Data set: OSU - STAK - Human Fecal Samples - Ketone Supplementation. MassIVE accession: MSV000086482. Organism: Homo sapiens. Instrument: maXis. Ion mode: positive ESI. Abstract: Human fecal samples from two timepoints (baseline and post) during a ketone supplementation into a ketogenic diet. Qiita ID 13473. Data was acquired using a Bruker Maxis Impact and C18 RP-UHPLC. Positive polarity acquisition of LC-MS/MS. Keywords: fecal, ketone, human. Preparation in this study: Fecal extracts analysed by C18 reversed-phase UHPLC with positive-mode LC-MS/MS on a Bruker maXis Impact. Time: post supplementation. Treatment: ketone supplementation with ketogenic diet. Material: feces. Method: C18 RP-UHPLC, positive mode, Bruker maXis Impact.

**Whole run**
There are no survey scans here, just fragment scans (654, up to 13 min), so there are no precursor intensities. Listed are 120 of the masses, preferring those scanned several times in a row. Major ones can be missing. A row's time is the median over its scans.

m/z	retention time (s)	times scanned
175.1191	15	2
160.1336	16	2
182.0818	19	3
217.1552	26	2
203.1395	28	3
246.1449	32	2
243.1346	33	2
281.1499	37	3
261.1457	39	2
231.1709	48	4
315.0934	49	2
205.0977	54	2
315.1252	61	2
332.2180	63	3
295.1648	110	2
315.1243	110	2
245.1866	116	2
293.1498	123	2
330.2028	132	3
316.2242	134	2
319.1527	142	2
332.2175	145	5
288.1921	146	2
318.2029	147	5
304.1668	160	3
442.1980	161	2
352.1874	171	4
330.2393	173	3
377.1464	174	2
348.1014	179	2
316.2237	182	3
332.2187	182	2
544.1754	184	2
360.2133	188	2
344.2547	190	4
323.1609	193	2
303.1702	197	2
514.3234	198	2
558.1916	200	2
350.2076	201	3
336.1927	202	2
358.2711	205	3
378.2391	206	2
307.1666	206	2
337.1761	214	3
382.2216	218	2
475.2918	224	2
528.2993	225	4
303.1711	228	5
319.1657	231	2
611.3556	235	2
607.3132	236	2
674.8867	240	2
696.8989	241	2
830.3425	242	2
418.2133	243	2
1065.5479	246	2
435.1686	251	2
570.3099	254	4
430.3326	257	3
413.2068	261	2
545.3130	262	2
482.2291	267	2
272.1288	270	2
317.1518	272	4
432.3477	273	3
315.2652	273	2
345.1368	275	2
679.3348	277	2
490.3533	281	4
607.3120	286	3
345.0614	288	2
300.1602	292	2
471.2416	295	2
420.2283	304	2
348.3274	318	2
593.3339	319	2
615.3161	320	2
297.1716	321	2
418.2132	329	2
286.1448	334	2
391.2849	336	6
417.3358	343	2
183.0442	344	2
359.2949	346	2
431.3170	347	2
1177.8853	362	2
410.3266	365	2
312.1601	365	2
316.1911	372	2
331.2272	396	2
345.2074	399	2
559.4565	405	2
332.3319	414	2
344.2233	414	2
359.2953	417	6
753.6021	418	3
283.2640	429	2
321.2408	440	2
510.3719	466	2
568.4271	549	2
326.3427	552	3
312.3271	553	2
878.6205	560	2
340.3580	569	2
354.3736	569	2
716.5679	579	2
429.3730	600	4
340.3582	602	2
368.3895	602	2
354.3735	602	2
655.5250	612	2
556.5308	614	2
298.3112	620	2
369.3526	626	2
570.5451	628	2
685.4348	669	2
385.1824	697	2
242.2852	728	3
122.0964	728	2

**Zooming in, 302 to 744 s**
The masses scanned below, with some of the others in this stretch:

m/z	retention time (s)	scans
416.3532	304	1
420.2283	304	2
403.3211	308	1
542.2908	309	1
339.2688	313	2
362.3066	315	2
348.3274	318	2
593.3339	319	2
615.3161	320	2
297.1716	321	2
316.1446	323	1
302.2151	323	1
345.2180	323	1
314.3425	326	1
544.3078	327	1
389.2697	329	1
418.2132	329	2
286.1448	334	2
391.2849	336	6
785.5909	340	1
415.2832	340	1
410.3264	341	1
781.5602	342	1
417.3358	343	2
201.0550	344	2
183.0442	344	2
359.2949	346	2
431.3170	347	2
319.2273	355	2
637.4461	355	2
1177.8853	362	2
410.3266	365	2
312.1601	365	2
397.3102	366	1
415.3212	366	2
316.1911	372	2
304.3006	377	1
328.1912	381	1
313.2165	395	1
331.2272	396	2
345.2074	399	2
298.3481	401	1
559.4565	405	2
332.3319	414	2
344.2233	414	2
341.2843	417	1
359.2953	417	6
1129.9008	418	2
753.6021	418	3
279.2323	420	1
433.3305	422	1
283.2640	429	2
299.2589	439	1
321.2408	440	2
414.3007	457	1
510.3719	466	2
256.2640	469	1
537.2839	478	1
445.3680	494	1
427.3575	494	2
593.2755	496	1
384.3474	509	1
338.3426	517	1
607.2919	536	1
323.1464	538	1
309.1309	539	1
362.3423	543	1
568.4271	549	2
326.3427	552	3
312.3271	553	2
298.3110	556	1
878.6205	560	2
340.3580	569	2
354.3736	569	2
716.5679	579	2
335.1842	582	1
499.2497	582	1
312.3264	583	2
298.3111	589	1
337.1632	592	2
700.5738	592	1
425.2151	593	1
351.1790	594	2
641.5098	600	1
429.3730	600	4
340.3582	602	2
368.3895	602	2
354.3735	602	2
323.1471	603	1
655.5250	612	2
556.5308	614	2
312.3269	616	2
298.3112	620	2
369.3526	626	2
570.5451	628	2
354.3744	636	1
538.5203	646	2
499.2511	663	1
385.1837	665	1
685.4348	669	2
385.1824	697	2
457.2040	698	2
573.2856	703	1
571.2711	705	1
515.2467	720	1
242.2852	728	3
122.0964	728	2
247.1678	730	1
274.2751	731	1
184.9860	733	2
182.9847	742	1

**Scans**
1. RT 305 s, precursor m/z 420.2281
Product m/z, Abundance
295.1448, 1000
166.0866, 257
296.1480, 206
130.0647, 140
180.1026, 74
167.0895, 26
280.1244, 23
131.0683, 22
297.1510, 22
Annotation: Tentative composition C25H30N3O3+. Estimated probability 0.61.
Annotated peaks:
  m/z 295.1448 C18H19N2O2+
  m/z 180.1026 C10H14NO2+
  m/z 166.0866 C9H12NO2+
  m/z 130.0647 C9H8N+

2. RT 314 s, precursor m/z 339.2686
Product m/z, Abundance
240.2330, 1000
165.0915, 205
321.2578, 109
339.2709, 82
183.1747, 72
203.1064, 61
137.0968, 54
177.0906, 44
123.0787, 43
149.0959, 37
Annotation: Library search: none. Formula: undetermined. Neutral losses: H2O to 321.2578. By mass alone: 137.0968 C9H13O+.

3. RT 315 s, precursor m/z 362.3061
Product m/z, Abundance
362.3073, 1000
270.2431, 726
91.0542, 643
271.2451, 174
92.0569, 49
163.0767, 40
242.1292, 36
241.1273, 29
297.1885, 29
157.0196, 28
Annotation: [M]+ of C23H40NO2; a weak lead is C[N+](C)(CCCCCCCCCCCCCC(=O)O)Cc1ccccc1 or something close to it. Estimated probability 0.59.
Annotated peaks:
  m/z 362.3073 C23H40NO2+ precursor
  m/z 270.2431 C16H32NO2+ loss of C7H8
  m/z 91.0542 C7H7+

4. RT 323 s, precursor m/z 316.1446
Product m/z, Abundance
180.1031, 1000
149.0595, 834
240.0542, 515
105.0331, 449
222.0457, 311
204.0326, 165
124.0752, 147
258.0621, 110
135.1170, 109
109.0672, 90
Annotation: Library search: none. Formula: undetermined. By mass alone: 135.1170 C10H15+.

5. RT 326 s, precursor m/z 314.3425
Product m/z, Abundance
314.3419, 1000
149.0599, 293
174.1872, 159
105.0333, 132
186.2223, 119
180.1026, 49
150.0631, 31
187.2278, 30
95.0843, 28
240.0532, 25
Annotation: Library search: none. Formula: undetermined.

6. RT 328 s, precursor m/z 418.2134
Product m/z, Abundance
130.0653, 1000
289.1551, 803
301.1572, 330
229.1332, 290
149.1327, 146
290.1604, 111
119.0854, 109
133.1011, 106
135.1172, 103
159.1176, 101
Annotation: C25H28N3O3+; most likely C25H27N3O3 as [M+H]+. No structure assigned. Estimated probability 0.83.
Annotated peaks:
  m/z 301.1572 C20H19N3+•
  m/z 289.1551 C16H21N2O3+
  m/z 229.1332 C14H17N2O+
  m/z 159.1176 C12H15+
  m/z 149.1327 C11H17+
  m/z 135.1172 C10H15+
  m/z 133.1011 C10H13+
  m/z 130.0653 C9H8N+
  m/z 119.0854 C9H11+

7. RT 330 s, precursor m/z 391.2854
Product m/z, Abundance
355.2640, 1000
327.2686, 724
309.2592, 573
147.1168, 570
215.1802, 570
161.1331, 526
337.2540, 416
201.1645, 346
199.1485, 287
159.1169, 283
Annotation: Putatively 12-Ketolithocholic acid (C24H38O4, [M+H]+): CC(CCC(=O)O)C1CCC2C3CCC4CC(O)CCC4(C)C3CC(=O)C12C. (Lipids and lipid-like molecules / Steroids and steroid derivatives).
Annotated peaks:
  m/z 355.2640 C24H35O2+ loss of 2 H2O
  m/z 337.2540 C24H33O+ loss of 3 H2O
  m/z 327.2686 C23H35O+ loss of CH2O2 + H2O
  m/z 309.2592 C23H33+
  m/z 215.1802 C16H23+
  m/z 201.1645 C15H21+
  m/z 199.1485 C15H19+
  m/z 161.1331 C12H17+
  m/z 159.1169 C12H15+
  m/z 147.1168 C11H15+

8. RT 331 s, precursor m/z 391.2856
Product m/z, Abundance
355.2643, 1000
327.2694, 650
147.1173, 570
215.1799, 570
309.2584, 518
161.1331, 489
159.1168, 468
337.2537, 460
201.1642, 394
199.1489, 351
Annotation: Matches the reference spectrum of 12-Ketolithocholic acid. Formula C24H38O4, ion [M+H]+, structure CC(CCC(=O)O)C1CCC2C3CCC4CC(O)CCC4(C)C3CC(=O)C12C. Belongs to Lipids and lipid-like molecules > Steroids and steroid derivatives.
Annotated peaks:
  m/z 355.2643 C24H35O2+ loss of 2 H2O
  m/z 337.2537 C24H33O+ loss of 3 H2O
  m/z 327.2694 C23H35O+ loss of CH2O2 + H2O
  m/z 309.2584 C23H33+
  m/z 215.1799 C16H23+
  m/z 201.1642 C15H21+
  m/z 199.1489 C15H19+
  m/z 161.1331 C12H17+
  m/z 159.1168 C12H15+
  m/z 147.1173 C11H15+

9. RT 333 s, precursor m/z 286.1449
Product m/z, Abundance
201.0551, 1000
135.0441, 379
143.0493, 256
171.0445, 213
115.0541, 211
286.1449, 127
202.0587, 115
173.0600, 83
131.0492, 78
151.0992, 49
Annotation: [M+H]+, C17H19NO3, O=C(C=CC=Cc1ccc2c(c1)OCO2)N1CCCCC1, Piperine [level 2]. Class: Alkaloids and derivatives.
Annotated peaks:
  m/z 286.1449 C17H20NO3+ precursor
  m/z 201.0551 C12H9O3+ (piece *C(=O)C=CC=Cc1ccc2c(c1)OCO2)
  m/z 173.0600 C11H9O2+ (piece *C=CC=Cc1ccc2c(c1)OCO2)
  m/z 171.0445 C11H7O2+
  m/z 143.0493 C10H7O+
  m/z 135.0441 C8H7O2+
  m/z 131.0492 C9H7O+
  m/z 115.0541 C9H7+

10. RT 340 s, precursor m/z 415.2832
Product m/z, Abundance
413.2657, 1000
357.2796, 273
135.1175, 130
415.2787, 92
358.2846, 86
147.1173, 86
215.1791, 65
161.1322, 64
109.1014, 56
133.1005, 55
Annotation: Ion formula C24H40NaO4+; adduct and structure open.

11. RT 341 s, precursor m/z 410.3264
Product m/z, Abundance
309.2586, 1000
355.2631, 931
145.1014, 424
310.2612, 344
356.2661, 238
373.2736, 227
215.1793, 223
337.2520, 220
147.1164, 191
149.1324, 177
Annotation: [M+NH4]+ of C24H40O4; a weak lead is Deoxycholic acid, CC(CCC(=O)O)C1CCC2C3CCC4CC(O)CCC4(C)C3CC(O)C12C or something close to it. Estimated probability 0.65. Class: Steroids and steroid derivatives.
Annotated peaks:
  m/z 309.2586 C23H33+
  m/z 215.1793 C16H23+
  m/z 149.1324 C11H17+
  m/z 147.1164 C11H15+
  m/z 145.1014 C11H13+
Ranked candidates for C24H40O4 [M+NH4]+:
  Deoxycholic acid, CC(CCC(=O)O)C1CCC2C3CCC4CC(O)CCC4(C)C3CC(O)C12C, p=0.06
  CC(CCC(=O)O)C1CCC2C3CCC4CC(O)CCC4(C)C3C(O)CC12C, p=0.05
  11beta,12beta-Dihydroxy-5beta-cholan-24-oic Acid, CC(CCC(=O)O)C1CCC2C3CCC4CCCCC4(C)C3C(O)C(O)C12C, p=0.04
  3-keto Petromyzonol, CC(CCCO)C1CCC2C3C(O)CC4CC(=O)CCC4(C)C3CC(O)C12C, p=0.04
  CC(CCC(=O)O)C1CC(O)C2C3CCC4CC(O)CCC4(C)C3CCC12C, p=0.03
  something else, p=0.78

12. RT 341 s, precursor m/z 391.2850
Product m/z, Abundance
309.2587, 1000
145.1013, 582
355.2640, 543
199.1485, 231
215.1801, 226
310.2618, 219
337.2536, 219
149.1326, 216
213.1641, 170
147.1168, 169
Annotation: [M+H]+, C24H38O4, CC(CCC(=O)O)C1CCC2C3CCC4CC(O)CCC4(C)C3CC(=O)C12C, 12-Ketolithocholic acid [level 2]. Belongs to Lipids and lipid-like molecules > Steroids and steroid derivatives.
Annotated peaks:
  m/z 355.2640 C24H35O2+ loss of 2 H2O
  m/z 337.2536 C24H33O+ loss of 3 H2O
  m/z 309.2587 C23H33+
  m/z 215.1801 C16H23+
  m/z 213.1641 C16H21+
  m/z 199.1485 C15H19+
  m/z 149.1326 C11H17+
  m/z 147.1168 C11H15+
  m/z 145.1013 C11H13+

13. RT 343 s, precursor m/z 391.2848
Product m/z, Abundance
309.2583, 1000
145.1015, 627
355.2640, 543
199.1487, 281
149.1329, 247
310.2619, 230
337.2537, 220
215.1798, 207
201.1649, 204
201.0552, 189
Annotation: Neutral formula C24H38O4 ([M+H]+); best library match 12-Ketolithocholic acid, SMILES CC(CCC(=O)O)C1CCC2C3CCC4CC(O)CCC4(C)C3CC(=O)C12C. Class: Lipids and lipid-like molecules > Steroids and steroid derivatives.
Annotated peaks:
  m/z 355.2640 C24H35O2+ loss of 2 H2O
  m/z 337.2537 C24H33O+ loss of 3 H2O
  m/z 309.2583 C23H33+
  m/z 215.1798 C16H23+
  m/z 201.1649 C15H21+
  m/z 199.1487 C15H19+
  m/z 149.1329 C11H17+
  m/z 145.1015 C11H13+

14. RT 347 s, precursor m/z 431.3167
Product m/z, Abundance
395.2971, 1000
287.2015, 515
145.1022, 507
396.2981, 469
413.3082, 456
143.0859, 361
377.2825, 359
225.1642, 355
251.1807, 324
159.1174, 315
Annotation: Ion formula C27H43O4+; adduct and structure open. Estimated probability 1.00. Class: Steroids and steroid derivatives.
Annotated peaks:
  m/z 377.2825 C27H37O+ loss of 3 H2O
  m/z 287.2015 C19H27O2+
  m/z 225.1642 C17H21+
  m/z 159.1174 C12H15+
  m/z 145.1022 C11H13+
  m/z 143.0859 C11H11+
Ranked candidates:
  CC(CCCC(C)C1CCC2C3C(O)CC4CC(O)C(O)CC4(C)C3CC(O)C12C)C(=O)O as [M+H-2H2O]+, p=0.13
  CC1=C(CCC(C)CO)OC2CC3C4CCC5CC(O)CCC5(C)C4CC(=O)C3(C)C12 as [M+H]+, p=0.05
  something else, p=0.82

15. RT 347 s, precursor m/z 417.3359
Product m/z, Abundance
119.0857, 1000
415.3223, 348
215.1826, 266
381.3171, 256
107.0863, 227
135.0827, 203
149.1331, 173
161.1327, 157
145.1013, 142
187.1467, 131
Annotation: Ion formula C27H45O3+; adduct and structure open. Estimated probability 0.98.
Annotated peaks:
  m/z 381.3171 C27H41O+ loss of 2 H2O
  m/z 161.1327 C12H17+
  m/z 149.1331 C11H17+
  m/z 145.1013 C11H13+
  m/z 119.0857 C9H11+
  m/z 107.0863 C8H11+
Ranked candidates for C27H44O3 [M+H]+:
  Calcitriol, C=C1C(=CC=C2CCCC3(C)C2CCC3C(C)CCCC(C)(C)O)CC(O)CC1O, p=0.27
  Secalciferol, C=C1CCC(O)CC1=CC=C1CCCC2(C)C1CCC2C(C)CCC(O)C(C)(C)O, p=0.21
  20S,23-dihydroxycholecalciferol, C=C1CCC(O)CC1=CC=C1CCCC2(C)C1CCC2C(C)(O)CC(O)CC(C)C, p=0.15
  Tacalcitol, C=C1C(=CC=C2CCCC3(C)C2CCC3C(C)CCC(O)C(C)C)CC(O)CC1O, p=0.10
  something else, p=0.27

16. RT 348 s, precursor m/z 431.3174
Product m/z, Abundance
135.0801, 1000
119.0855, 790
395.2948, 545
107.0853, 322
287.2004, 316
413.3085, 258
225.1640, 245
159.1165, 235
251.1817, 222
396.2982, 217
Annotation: Ion formula C27H43O4+; adduct and structure open. Estimated probability 1.00.
Annotated peaks:
  m/z 395.2948 C27H39O2+ loss of 2 H2O
  m/z 287.2004 C19H27O2+
  m/z 225.1640 C17H21+
  m/z 159.1165 C12H15+
  m/z 135.0801 C9H11O+
  m/z 119.0855 C9H11+
  m/z 107.0853 C8H11+

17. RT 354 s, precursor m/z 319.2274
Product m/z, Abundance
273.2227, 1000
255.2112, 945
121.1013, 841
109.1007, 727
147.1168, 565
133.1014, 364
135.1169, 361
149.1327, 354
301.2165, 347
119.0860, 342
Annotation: Ion formula C20H31O3+; adduct and structure open. Estimated probability 1.00. Class: Prenol lipids.
Annotated peaks:
  m/z 301.2165 C20H29O2+ loss of H2O
  m/z 273.2227 C19H29O+ loss of CH2O2
  m/z 255.2112 C19H27+ loss of CH2O2 + H2O
  m/z 149.1327 C11H17+
  m/z 147.1168 C11H15+
  m/z 135.1169 C10H15+
  m/z 133.1014 C10H13+
  m/z 121.1013 C9H13+
  m/z 119.0860 C9H11+
  m/z 109.1007 C8H13+

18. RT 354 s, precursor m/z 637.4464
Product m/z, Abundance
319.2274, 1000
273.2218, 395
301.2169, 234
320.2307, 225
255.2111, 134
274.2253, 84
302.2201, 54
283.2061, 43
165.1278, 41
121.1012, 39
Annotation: Ion formula C40H61O6+; adduct and structure open. Estimated probability 1.00.
Annotated peaks:
  m/z 319.2274 C20H31O3+
  m/z 301.2169 C20H29O2+
  m/z 283.2061 C20H27O+
  m/z 273.2218 C19H29O+
  m/z 255.2111 C19H27+
  m/z 165.1278 C11H17O+

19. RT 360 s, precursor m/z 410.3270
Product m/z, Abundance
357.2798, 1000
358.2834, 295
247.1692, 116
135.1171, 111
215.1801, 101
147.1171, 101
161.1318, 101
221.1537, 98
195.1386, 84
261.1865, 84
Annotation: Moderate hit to Deoxycholic acid, CC(CCC(=O)O)C1CCC2C3CCC4CC(O)CCC4(C)C3CC(O)C12C; C24H40O4 as [M+NH4]+. The formula is firmer than the structure. The isomer ChenoDeoxyCholic acid (CC(CCC(=O)O)C1CCC2C3C(O)CC4CC(O)CCC4(C)C3CCC12C) fits about as well. Belongs to Lipids and lipid-like molecules / Steroids and steroid derivatives.
Annotated peaks:
  m/z 357.2798 C24H37O2+ loss of 2 H2O + NH3
  m/z 221.1537 C14H21O2+
  m/z 215.1801 C16H23+
  m/z 195.1386 C12H19O2+
  m/z 161.1318 C12H17+
  m/z 147.1171 C11H15+
  m/z 135.1171 C10H15+

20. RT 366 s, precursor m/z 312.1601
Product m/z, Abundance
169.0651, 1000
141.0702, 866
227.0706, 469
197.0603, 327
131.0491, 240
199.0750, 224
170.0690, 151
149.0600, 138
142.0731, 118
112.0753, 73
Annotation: Ion formula C19H22NO3+; adduct and structure open. Estimated probability 1.00. Class: Benzodioxoles.
Annotated peaks:
  m/z 227.0706 C14H11O3+ loss of C5H11N
  m/z 199.0750 C13H11O2+
  m/z 197.0603 C13H9O2+
  m/z 169.0651 C12H9O+
  m/z 149.0600 C9H9O2+
  m/z 141.0702 C11H9+
  m/z 131.0491 C9H7O+
  m/z 112.0753 C6H10NO+

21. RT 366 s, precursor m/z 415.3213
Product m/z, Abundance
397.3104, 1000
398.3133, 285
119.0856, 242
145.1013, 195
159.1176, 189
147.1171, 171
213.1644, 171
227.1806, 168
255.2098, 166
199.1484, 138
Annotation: Level 2: trihydroxycholestanoic acid | C27H46O5 | [M+H-2H2O]+ | CC(CCCC(C)C1CCC2C3C(O)CC4CC(O)CCC4(C)C3CC(O)C12C)C(=O)O. (Lipids and lipid-like molecules / Steroids and steroid derivatives).
Annotated peaks:
  m/z 397.3104 C27H41O2+ loss of H2O
  m/z 255.2098 C19H27+
  m/z 227.1806 C17H23+
  m/z 213.1644 C16H21+
  m/z 199.1484 C15H19+
  m/z 159.1176 C12H15+
  m/z 147.1171 C11H15+
  m/z 145.1013 C11H13+
  m/z 119.0856 C9H11+

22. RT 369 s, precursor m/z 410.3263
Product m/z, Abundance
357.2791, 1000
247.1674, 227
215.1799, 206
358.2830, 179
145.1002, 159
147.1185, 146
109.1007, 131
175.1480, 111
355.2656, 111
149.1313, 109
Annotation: Ion formula C24H44NO4+; adduct and structure open. Estimated probability 0.99. Class: Steroids and steroid derivatives.
Annotated peaks:
  m/z 357.2791 C24H37O2+ loss of 2 H2O + NH3
  m/z 215.1799 C16H23+
  m/z 175.1480 C13H19+
  m/z 109.1007 C8H13+
Ranked candidates for C24H40O4 [M+NH4]+:
  Deoxycholic acid, CC(CCC(=O)O)C1CCC2C3CCC4CC(O)CCC4(C)C3CC(O)C12C, p=0.23
  Hyodeoxycholic acid, CC(CCC(=O)O)C1CCC2C3CC(O)C4CC(O)CCC4(C)C3CCC12C, p=0.06
  ChenoDeoxyCholic acid, CC(CCC(=O)O)C1CCC2C3C(O)CC4CC(O)CCC4(C)C3CCC12C, p=0.04
  Avideoxycholic acid, CC(CCC(=O)O)C1C(O)CC2C3CCC4CC(O)CCC4(C)C3CCC21C, p=0.04
  something else, p=0.63

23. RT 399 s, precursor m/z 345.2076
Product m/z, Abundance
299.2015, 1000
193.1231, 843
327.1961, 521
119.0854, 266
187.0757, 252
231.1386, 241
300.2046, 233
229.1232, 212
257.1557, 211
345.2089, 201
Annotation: [M+H]+ of C21H28O4. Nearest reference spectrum 11-Nor-9-carboxy-.DELTA.9-THC, CCCCCc1cc(O)c2c(c1)OC(C)(C)C1CCC(C(=O)O)=CC21; the fit is partial, so an isomer is as likely. Compound class: Benzopyrans.
Annotated peaks:
  m/z 345.2089 C21H29O4+ precursor
  m/z 327.1961 C21H27O3+ loss of H2O
  m/z 299.2015 C20H27O2+ loss of CH2O2
  m/z 231.1386 C15H19O2+
  m/z 229.1232 C15H17O2+
  m/z 193.1231 C12H17O2+
  m/z 187.0757 C12H11O2+
  m/z 119.0854 C9H11+

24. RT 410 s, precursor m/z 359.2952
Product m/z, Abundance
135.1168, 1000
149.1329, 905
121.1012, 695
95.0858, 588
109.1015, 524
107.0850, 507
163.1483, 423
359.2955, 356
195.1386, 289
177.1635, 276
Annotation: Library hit: Lithocholic acid; C24H40O3; [M+H-H2O]+; C1CC2C3CCC4CC(O)CCC4(C)C3CCC2(C)C1C(C)CCC(=O)O. Compound class: Lipids and lipid-like molecules / Steroids and steroid derivatives.
Annotated peaks:
  m/z 359.2955 C24H39O2+ precursor
  m/z 195.1386 C12H19O2+
  m/z 177.1635 C13H21+
  m/z 163.1483 C12H19+
  m/z 149.1329 C11H17+
  m/z 135.1168 C10H15+
  m/z 121.1012 C9H13+
  m/z 109.1015 C8H13+
  m/z 107.0850 C8H11+
  m/z 95.0858 C7H11+

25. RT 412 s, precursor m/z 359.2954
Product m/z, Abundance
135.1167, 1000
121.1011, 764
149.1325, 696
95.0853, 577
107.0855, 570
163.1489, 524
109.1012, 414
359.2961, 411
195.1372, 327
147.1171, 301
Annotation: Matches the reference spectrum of Lithocholic acid. Formula C24H40O3, ion [M+H-H2O]+, structure CC(CCC(=O)O)C1CCC2C3CCC4CC(O)CCC4(C)C3CCC12C. (Lipids and lipid-like molecules / Steroids and steroid derivatives).
Annotated peaks:
  m/z 359.2961 C24H39O2+ precursor
  m/z 195.1372 C12H19O2+
  m/z 163.1489 C12H19+
  m/z 149.1325 C11H17+
  m/z 147.1171 C11H15+
  m/z 135.1167 C10H15+
  m/z 121.1011 C9H13+
  m/z 109.1012 C8H13+
  m/z 107.0855 C8H11+
  m/z 95.0853 C7H11+

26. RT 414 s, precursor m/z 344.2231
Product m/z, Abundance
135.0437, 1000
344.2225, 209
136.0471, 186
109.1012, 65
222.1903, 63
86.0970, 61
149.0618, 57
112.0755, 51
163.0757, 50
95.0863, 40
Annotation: Ion formula C21H30NO3+; adduct and structure open. Estimated probability 1.00. Class: Benzodioxoles.
Annotated peaks:
  m/z 344.2225 C21H30NO3+ precursor
  m/z 163.0757 C10H11O2+
  m/z 135.0437 C8H7O2+
  m/z 112.0755 C6H10NO+
  m/z 109.1012 C8H13+
  m/z 95.0863 C7H11+
  m/z 86.0970 C5H12N+

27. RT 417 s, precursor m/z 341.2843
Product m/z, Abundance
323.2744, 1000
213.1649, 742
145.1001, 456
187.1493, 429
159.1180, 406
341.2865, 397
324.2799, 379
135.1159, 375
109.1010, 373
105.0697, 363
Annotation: Appears at about the same time as scan 24, and together they fit one molecule, C24H40O3, as [M+H-H2O]+ there and [M+H-2H2O]+ here. The ion is then C24H37O+.
Annotated peaks:
  m/z 341.2865 C24H37O+ precursor
  m/z 323.2744 C24H35+ loss of H2O
  m/z 135.1159 C10H15+
  m/z 109.1010 C8H13+
  m/z 105.0697 C8H9+
Ranked candidates:
  CC(CCC=O)C1CCC2C3C(O)CC4CCCCC4(C)C3CC(O)C12C as [M+H-2H2O]+, p=0.06
  CC(CCC=O)C1CCC2C3CCC4CC(=O)CCC4(C)C3CCC12C as [M+H-H2O]+, p=0.05
  Lithocholic acid, CC(CCC(=O)O)C1CCC2C3CCC4CC(O)CCC4(C)C3CCC12C as [M+H-2H2O]+, p=0.04
  CC(CCC=O)C1CCC2C3CC(O)C4CC(O)CCC4(C)C3CCC12C as [M+H-2H2O]+, p=0.03
  something else, p=0.82

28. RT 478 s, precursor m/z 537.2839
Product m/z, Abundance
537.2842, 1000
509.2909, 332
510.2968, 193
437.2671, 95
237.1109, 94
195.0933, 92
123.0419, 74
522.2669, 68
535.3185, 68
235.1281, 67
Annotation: Tentative composition C30H42NaO7+.

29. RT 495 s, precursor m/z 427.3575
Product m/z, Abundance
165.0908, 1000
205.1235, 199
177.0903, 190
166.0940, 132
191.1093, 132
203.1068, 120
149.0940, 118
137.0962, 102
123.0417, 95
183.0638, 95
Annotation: Ion formula C29H47O2+; adduct and structure open. A better scan would help confirm this. Estimated probability 0.95.
Annotated peaks:
  m/z 203.1068 C13H15O2+
  m/z 177.0903 C11H13O2+
  m/z 165.0908 C10H13O2+
  m/z 137.0962 C9H13O+
Ranked candidates for C29H46O2 [M+H]+:
  CC(C)=CCCC(C)=CCCC(C)CCCC1(C)CCc2c(C)c(O)c(C)c(C)c2O1, p=0.11
  Cc1c(C)c2c(c(C)c1O)CCC(C)(CCCC(C)CC=CC(C)C=CCC(C)C)O2, p=0.08
  CC(C)=CCCC(C)CCCC(C)=CCCC1(C)CCc2c(C)c(O)c(C)c(C)c2O1 (in silico), p=0.03
  something else, p=0.78

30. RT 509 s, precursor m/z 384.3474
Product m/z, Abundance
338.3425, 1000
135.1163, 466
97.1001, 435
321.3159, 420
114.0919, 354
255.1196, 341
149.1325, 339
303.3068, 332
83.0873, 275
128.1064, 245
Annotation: Ion formula C23H46NO3+; adduct and structure open. A better scan would help confirm this. Estimated probability 0.98.
Annotated peaks:
  m/z 338.3425 C22H44NO+ loss of CH2O2
  m/z 321.3159 C22H41O+ loss of CH5NO2
  m/z 149.1325 C11H17+
  m/z 135.1163 C10H15+
  m/z 128.1064 C7H14NO+
  m/z 114.0919 C6H12NO+

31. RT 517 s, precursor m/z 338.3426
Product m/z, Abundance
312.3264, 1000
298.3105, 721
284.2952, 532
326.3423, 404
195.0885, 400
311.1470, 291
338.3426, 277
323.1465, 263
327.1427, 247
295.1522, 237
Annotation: Tentative composition C22H44NO+. Some main peaks are unassigned, so the spectrum may be mixed.

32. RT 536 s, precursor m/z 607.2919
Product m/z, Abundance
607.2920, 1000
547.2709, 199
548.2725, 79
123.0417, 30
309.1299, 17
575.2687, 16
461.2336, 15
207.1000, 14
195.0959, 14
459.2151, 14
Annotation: Tentative composition C36H39N4O5+. Estimated probability 0.54.
Annotated peaks:
  m/z 607.2920 C36H39N4O5+ precursor
  m/z 547.2709 C34H35N4O3+ loss of C2H4O2
  m/z 461.2336 C30H29N4O+

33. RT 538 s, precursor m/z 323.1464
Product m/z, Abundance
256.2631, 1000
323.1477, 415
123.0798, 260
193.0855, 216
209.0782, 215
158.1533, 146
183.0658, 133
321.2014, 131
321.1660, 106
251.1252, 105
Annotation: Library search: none. Formula: undetermined.

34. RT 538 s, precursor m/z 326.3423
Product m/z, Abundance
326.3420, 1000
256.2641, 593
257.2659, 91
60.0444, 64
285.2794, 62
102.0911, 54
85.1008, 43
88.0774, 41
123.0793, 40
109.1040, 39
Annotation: [M+H]+ of C21H43NO; probably amylamine-C16:0, CCCCCCCCCCCCCCCC(=O)NCCCCC or a near isomer. Estimated probability 0.85. Class: Fatty Acyls.
Annotated peaks:
  m/z 326.3420 C21H44NO+ precursor
  m/z 256.2641 C16H34NO+ loss of C5H10
  m/z 102.0911 C5H12NO+
  m/z 85.1008 C6H13+
  m/z 60.0444 C2H6NO+
Ranked candidates for C21H43NO [M+H]+:
  amylamine-C16:0, CCCCCCCCCCCCCCCC(=O)NCCCCC, p=0.16
  CCCCCCCCCCCCCCCC(=O)NCC(C)CC (in silico), p=0.07
  something else, p=0.77

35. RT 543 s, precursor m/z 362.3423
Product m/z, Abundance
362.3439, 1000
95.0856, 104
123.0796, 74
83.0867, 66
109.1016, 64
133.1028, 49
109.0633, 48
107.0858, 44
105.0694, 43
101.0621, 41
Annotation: Tentative composition C24H44NO+.

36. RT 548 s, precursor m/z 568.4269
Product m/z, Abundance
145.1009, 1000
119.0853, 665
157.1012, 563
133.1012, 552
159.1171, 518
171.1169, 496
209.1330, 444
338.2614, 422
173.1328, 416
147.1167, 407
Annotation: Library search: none. Candidate ion formulas, none certain: C38H54N3O+, score 0.29. By mass alone: 173.1328 C13H17+, 171.1169 C13H15+, 159.1171 C12H15+, 157.1012 C12H13+, 147.1167 C11H15+, 145.1009 C11H13+, 133.1012 C10H13+, 119.0853 C9H11+.

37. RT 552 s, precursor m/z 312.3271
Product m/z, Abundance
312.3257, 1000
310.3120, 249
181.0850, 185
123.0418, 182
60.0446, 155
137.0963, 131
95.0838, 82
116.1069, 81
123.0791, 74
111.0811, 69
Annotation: Tentative composition C20H42NO+. A better scan would help confirm this.

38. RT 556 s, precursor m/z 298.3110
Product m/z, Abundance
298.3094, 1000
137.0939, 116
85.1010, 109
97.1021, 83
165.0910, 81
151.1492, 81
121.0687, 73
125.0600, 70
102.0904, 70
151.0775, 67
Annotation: Tentative composition C19H40NO+.

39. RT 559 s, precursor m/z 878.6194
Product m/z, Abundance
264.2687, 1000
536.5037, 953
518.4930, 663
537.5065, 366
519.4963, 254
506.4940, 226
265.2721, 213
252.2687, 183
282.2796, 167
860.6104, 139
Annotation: Tentatively the lipid Hex2Cer 34:1;O3 (C46H87NO14, [M+H]+). Estimated probability 0.89.
Annotated peaks:
  m/z 860.6104 C46H86NO13+ loss of H2O
  m/z 536.5037 C34H66NO3+
  m/z 518.4930 C34H64NO2+
  m/z 506.4940 C33H64NO2+
  m/z 282.2796 C18H36NO+
  m/z 264.2687 C18H34N+
  m/z 252.2687 C17H34N+

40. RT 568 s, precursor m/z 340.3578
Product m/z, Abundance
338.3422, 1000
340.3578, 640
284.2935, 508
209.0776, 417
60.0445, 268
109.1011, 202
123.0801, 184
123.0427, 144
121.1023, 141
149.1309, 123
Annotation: Ion formula C22H46NO+; adduct and structure open. A better scan would help confirm this.

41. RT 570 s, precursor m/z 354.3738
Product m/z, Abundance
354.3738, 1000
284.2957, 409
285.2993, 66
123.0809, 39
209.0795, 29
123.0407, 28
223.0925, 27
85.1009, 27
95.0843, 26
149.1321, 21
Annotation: [M+H]+ of C23H47NO; probably amylamine-C18:0, CCCCCCCCCCCCCCCCCC(=O)NCCCCC or a near isomer. A better scan would help confirm this. Estimated probability 0.71.
Annotated peaks:
  m/z 354.3738 C23H48NO+ precursor
  m/z 284.2957 C18H38NO+ loss of C5H10
  m/z 149.1321 C11H17+
  m/z 85.1009 C6H13+
Ranked candidates for C23H47NO [M+H]+:
  amylamine-C18:0, CCCCCCCCCCCCCCCCCC(=O)NCCCCC, p=0.09
  N-(3-methylbutyl)octadecanamide, CCCCCCCCCCCCCCCCCC(=O)NCCC(C)C, p=0.03
  something else, p=0.88

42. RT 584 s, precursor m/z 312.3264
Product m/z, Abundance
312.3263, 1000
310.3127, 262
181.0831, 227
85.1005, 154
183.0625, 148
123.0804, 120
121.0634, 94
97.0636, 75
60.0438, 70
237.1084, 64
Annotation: C20H42NO+; most likely C20H41NO as [M+H]+. No structure assigned.

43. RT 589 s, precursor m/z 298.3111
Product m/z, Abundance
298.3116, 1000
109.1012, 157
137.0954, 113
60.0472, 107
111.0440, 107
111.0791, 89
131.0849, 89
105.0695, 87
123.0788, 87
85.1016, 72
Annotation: Ion formula C19H40NO+; adduct and structure open.

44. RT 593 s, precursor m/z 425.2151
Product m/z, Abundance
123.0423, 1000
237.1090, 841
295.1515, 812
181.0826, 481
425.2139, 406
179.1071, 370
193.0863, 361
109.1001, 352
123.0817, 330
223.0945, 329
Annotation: C20H34NaO8+; most likely C20H34O8 as [M+Na]+. No structure assigned. Estimated probability 0.82.
Annotated peaks:
  m/z 425.2139 C20H34NaO8+ precursor
  m/z 295.1515 C14H24NaO5+
  m/z 237.1090 C11H18NaO4+
  m/z 223.0945 C10H16NaO4+
  m/z 193.0863 C11H13O3+
  m/z 179.1071 C11H15O2+
  m/z 123.0423 C5H8NaO2+

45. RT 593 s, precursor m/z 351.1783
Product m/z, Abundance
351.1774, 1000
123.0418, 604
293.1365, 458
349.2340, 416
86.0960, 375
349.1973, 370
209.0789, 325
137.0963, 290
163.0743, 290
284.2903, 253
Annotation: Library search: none. Formula: undetermined. By mass alone: 137.0963 C9H13O+, 86.0960 C5H12N+. Possible markers: 86.0960 (leucine or isoleucine immonium).

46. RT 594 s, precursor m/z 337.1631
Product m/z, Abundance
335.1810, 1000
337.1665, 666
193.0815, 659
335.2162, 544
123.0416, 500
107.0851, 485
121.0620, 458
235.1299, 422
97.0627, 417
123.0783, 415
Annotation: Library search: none. Formula: undetermined. By mass alone: 107.0851 C8H11+.

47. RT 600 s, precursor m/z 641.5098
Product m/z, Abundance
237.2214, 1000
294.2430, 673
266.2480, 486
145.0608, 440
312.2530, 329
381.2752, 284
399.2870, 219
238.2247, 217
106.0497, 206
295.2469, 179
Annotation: C36H69N2O7+; most likely C36H68N2O7 as [M+H]+. No structure assigned. Estimated probability 0.96. Class: Carboxylic acids and derivatives.
Annotated peaks:
  m/z 399.2870 C21H39N2O5+
  m/z 381.2752 C21H37N2O4+
  m/z 312.2530 C18H34NO3+
  m/z 294.2430 C18H32NO2+
  m/z 266.2480 C17H32NO+
  m/z 237.2214 C16H29O+
  m/z 145.0608 C5H9N2O3+
  m/z 106.0497 C3H8NO3+
Ranked candidates for C36H68N2O7 [M+H]+:
  NAGlySer 15:0/16:0, CCCCCCCCCCCCCCC(=O)OC(CCCCCCCC)CCCCCCC(=O)NCC(=O)NC(CO)C(=O)O, p=0.23
  CC(C)CCCCCCCCCCCC(=O)OC(CCCCCCCCCCC(C)C)CC(=O)NCC(=O)NC(CO)C(=O)O, p=0.18
  Topostin D (D640), CCCCCCCCCCCCCC(CC(=O)NCC(=O)NC(CO)C(=O)O)OC(=O)CCCCCCCCCCCC(C)C, p=0.11
  something else, p=0.48

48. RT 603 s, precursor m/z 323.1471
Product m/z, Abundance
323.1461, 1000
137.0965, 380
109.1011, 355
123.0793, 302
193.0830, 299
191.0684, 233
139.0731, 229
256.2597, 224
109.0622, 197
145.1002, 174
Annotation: Tentative composition C15H24NaO6+. Estimated probability 0.77.
Annotated peaks:
  m/z 323.1461 C15H24NaO6+ precursor
  m/z 193.0830 C9H14NaO3+
  m/z 191.0684 C9H12NaO3+
  m/z 139.0731 C6H12NaO2+
  m/z 137.0965 C9H13O+
  m/z 109.1011 C8H13+
  m/z 109.0622 C5H10NaO+

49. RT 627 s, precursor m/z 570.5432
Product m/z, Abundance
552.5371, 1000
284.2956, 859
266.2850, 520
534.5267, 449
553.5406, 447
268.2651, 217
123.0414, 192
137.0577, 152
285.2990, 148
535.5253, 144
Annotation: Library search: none. Formula: undetermined.

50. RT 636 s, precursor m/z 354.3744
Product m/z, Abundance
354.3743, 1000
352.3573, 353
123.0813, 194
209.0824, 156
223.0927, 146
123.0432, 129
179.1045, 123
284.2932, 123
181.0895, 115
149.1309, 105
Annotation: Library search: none. Formula: undetermined.

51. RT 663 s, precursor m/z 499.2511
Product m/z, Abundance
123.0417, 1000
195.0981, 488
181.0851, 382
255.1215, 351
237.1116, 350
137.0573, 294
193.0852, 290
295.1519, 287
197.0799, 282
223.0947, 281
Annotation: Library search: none. Formula: undetermined.

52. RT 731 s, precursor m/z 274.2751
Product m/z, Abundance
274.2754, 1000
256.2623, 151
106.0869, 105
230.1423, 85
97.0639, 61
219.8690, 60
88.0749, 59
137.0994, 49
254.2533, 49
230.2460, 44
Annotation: Ion formula C16H36NO2+; adduct and structure open. A better scan would help confirm this.

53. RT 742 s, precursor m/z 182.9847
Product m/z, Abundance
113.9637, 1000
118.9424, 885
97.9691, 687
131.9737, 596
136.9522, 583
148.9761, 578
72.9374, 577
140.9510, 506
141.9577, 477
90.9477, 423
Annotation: Reads as inorganic or metal-containing ion. Estimated probability 0.80.

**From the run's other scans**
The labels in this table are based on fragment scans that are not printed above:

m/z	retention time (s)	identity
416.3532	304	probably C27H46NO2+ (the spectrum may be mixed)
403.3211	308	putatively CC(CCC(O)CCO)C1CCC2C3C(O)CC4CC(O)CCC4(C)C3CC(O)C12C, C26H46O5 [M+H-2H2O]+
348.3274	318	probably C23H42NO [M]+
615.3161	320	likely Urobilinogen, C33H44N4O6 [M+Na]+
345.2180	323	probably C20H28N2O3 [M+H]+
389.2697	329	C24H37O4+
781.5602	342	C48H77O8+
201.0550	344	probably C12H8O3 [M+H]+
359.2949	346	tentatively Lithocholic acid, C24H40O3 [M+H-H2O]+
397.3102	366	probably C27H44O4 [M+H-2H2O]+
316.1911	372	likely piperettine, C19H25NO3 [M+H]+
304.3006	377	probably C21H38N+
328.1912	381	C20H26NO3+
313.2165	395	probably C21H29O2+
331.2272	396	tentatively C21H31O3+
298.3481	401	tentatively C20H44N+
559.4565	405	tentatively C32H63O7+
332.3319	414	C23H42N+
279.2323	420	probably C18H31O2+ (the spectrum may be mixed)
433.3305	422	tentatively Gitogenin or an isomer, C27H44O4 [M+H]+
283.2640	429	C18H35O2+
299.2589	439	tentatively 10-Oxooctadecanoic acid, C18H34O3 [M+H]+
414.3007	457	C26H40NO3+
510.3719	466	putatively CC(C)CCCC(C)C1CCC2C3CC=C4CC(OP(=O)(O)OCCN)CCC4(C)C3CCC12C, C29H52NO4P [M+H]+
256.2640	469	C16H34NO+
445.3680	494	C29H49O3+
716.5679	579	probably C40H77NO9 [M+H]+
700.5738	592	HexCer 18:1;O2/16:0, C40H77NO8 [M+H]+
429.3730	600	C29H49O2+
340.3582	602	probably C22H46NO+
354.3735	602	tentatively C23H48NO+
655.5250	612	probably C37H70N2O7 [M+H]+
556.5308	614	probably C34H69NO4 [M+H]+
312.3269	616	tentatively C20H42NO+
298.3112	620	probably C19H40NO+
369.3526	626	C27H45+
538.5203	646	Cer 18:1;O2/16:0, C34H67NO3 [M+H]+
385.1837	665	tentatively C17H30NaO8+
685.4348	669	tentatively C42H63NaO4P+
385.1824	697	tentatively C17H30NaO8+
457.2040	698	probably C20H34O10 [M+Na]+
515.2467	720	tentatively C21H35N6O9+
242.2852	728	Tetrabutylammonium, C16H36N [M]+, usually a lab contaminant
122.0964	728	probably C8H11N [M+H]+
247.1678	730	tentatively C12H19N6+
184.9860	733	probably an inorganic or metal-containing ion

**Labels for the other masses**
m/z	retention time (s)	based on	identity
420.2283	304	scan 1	tentatively C25H30N3O3+
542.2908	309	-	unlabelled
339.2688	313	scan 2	unlabelled
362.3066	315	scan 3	tentatively C[N+](C)(CCCCCCCCCCCCCC(=O)O)Cc1ccccc1 or an isomer, C23H40NO2 [M]+
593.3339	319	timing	probably [M+H]+ of the molecule that gives 615.3161 (likely Urobilinogen)
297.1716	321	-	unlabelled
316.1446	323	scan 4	unlabelled
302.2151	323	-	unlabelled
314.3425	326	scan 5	unlabelled
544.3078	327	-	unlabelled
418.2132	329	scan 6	probably C25H27N3O3 [M+H]+
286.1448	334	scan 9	putatively Piperine, C17H19NO3 [M+H]+
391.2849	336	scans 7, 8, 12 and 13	putatively 12-Ketolithocholic acid, C24H38O4 [M+H]+
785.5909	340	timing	probably [2M+H]+ of the molecule that gives 410.3264 (tentatively Deoxycholic acid or an isomer)
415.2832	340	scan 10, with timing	probably [M+Na]+ of the molecule that gives 410.3264 (tentatively Deoxycholic acid or an isomer)
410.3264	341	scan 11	tentatively Deoxycholic acid or an isomer, C24H40O4 [M+NH4]+
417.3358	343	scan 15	C27H45O3+
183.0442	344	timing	probably [M+H-H2O]+ of the molecule that gives 201.0550 (C12H8O3)
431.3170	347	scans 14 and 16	C27H43O4+
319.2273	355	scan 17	C20H31O3+
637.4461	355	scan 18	C40H61O6+
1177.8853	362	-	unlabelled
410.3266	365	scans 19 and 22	tentatively Deoxycholic acid or an isomer, C24H40O4 [M+NH4]+
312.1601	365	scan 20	C19H22NO3+
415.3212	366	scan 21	putatively trihydroxycholestanoic acid, C27H46O5 [M+H-2H2O]+
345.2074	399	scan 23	tentatively 11-Nor-9-carboxy-.DELTA.9-THC or an isomer, C21H28O4 [M+H]+
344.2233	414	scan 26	C21H30NO3+
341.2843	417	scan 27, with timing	probably [M+H-2H2O]+ of the molecule that gives 359.2953 (putatively Lithocholic acid)
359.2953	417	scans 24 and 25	putatively Lithocholic acid, C24H40O3 [M+H-H2O]+
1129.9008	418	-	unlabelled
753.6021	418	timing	probably [2M+H]+ of the molecule that gives 359.2953 (putatively Lithocholic acid)
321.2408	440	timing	probably [M+Na]+ of the molecule that gives 299.2589 (tentatively 10-Oxooctadecanoic acid)
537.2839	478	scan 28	tentatively C30H42NaO7+
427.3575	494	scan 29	probably C29H47O2+
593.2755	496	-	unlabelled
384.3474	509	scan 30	probably C23H46NO3+
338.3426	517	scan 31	tentatively C22H44NO+ (the spectrum may be mixed)
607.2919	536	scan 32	tentatively C36H39N4O5+
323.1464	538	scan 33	unlabelled
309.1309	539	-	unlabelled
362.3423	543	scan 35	tentatively C24H44NO+
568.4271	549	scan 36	unlabelled
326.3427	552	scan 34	likely amylamine-C16:0 or an isomer, C21H43NO [M+H]+, usually a lab contaminant
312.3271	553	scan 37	tentatively C20H42NO+
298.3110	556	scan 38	tentatively C19H40NO+
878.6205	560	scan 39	tentatively Hex2Cer 34:1;O3, C46H87NO14 [M+H]+
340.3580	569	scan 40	probably C22H46NO+
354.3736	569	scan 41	likely amylamine-C18:0 or an isomer, C23H47NO [M+H]+
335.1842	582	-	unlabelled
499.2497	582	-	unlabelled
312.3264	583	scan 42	probably C20H41NO [M+H]+
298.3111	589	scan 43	probably C19H40NO+
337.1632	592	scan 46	unlabelled
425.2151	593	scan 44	probably C20H34O8 [M+Na]+
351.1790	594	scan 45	unlabelled
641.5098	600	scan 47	probably C36H68N2O7 [M+H]+
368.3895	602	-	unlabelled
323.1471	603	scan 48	tentatively C15H24NaO6+
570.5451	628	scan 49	unlabelled
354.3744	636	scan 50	unlabelled
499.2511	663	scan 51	unlabelled
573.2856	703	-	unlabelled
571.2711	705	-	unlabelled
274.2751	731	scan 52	probably C16H36NO2+
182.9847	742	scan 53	probably an inorganic or metal-containing ion

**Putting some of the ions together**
- At 320 s, 2 masses probably come from one molecule, likely Urobilinogen (C33H44N4O6): 615.3161 [M+Na]+ and 593.3339 [M+H]+.
- At 341 s, 3 masses probably come from one molecule, tentatively Deoxycholic acid or an isomer (C24H40O4): 410.3264 [M+NH4]+, 415.2832 [M+Na]+ and 785.5909 [2M+H]+.
- At 344 s, 2 masses probably come from one molecule, C12H8O3: 201.0550 [M+H]+ and 183.0442 [M+H-H2O]+.
- At 417 s, 3 masses probably come from one molecule, putatively Lithocholic acid (C24H40O3): 359.2953 [M+H-H2O]+, 341.2843 [M+H-2H2O]+ and 753.6021 [2M+H]+.
- At 439 s, 2 masses probably come from one molecule, tentatively 10-Oxooctadecanoic acid (C18H34O3): 299.2589 [M+H]+ and 321.2408 [M+Na]+.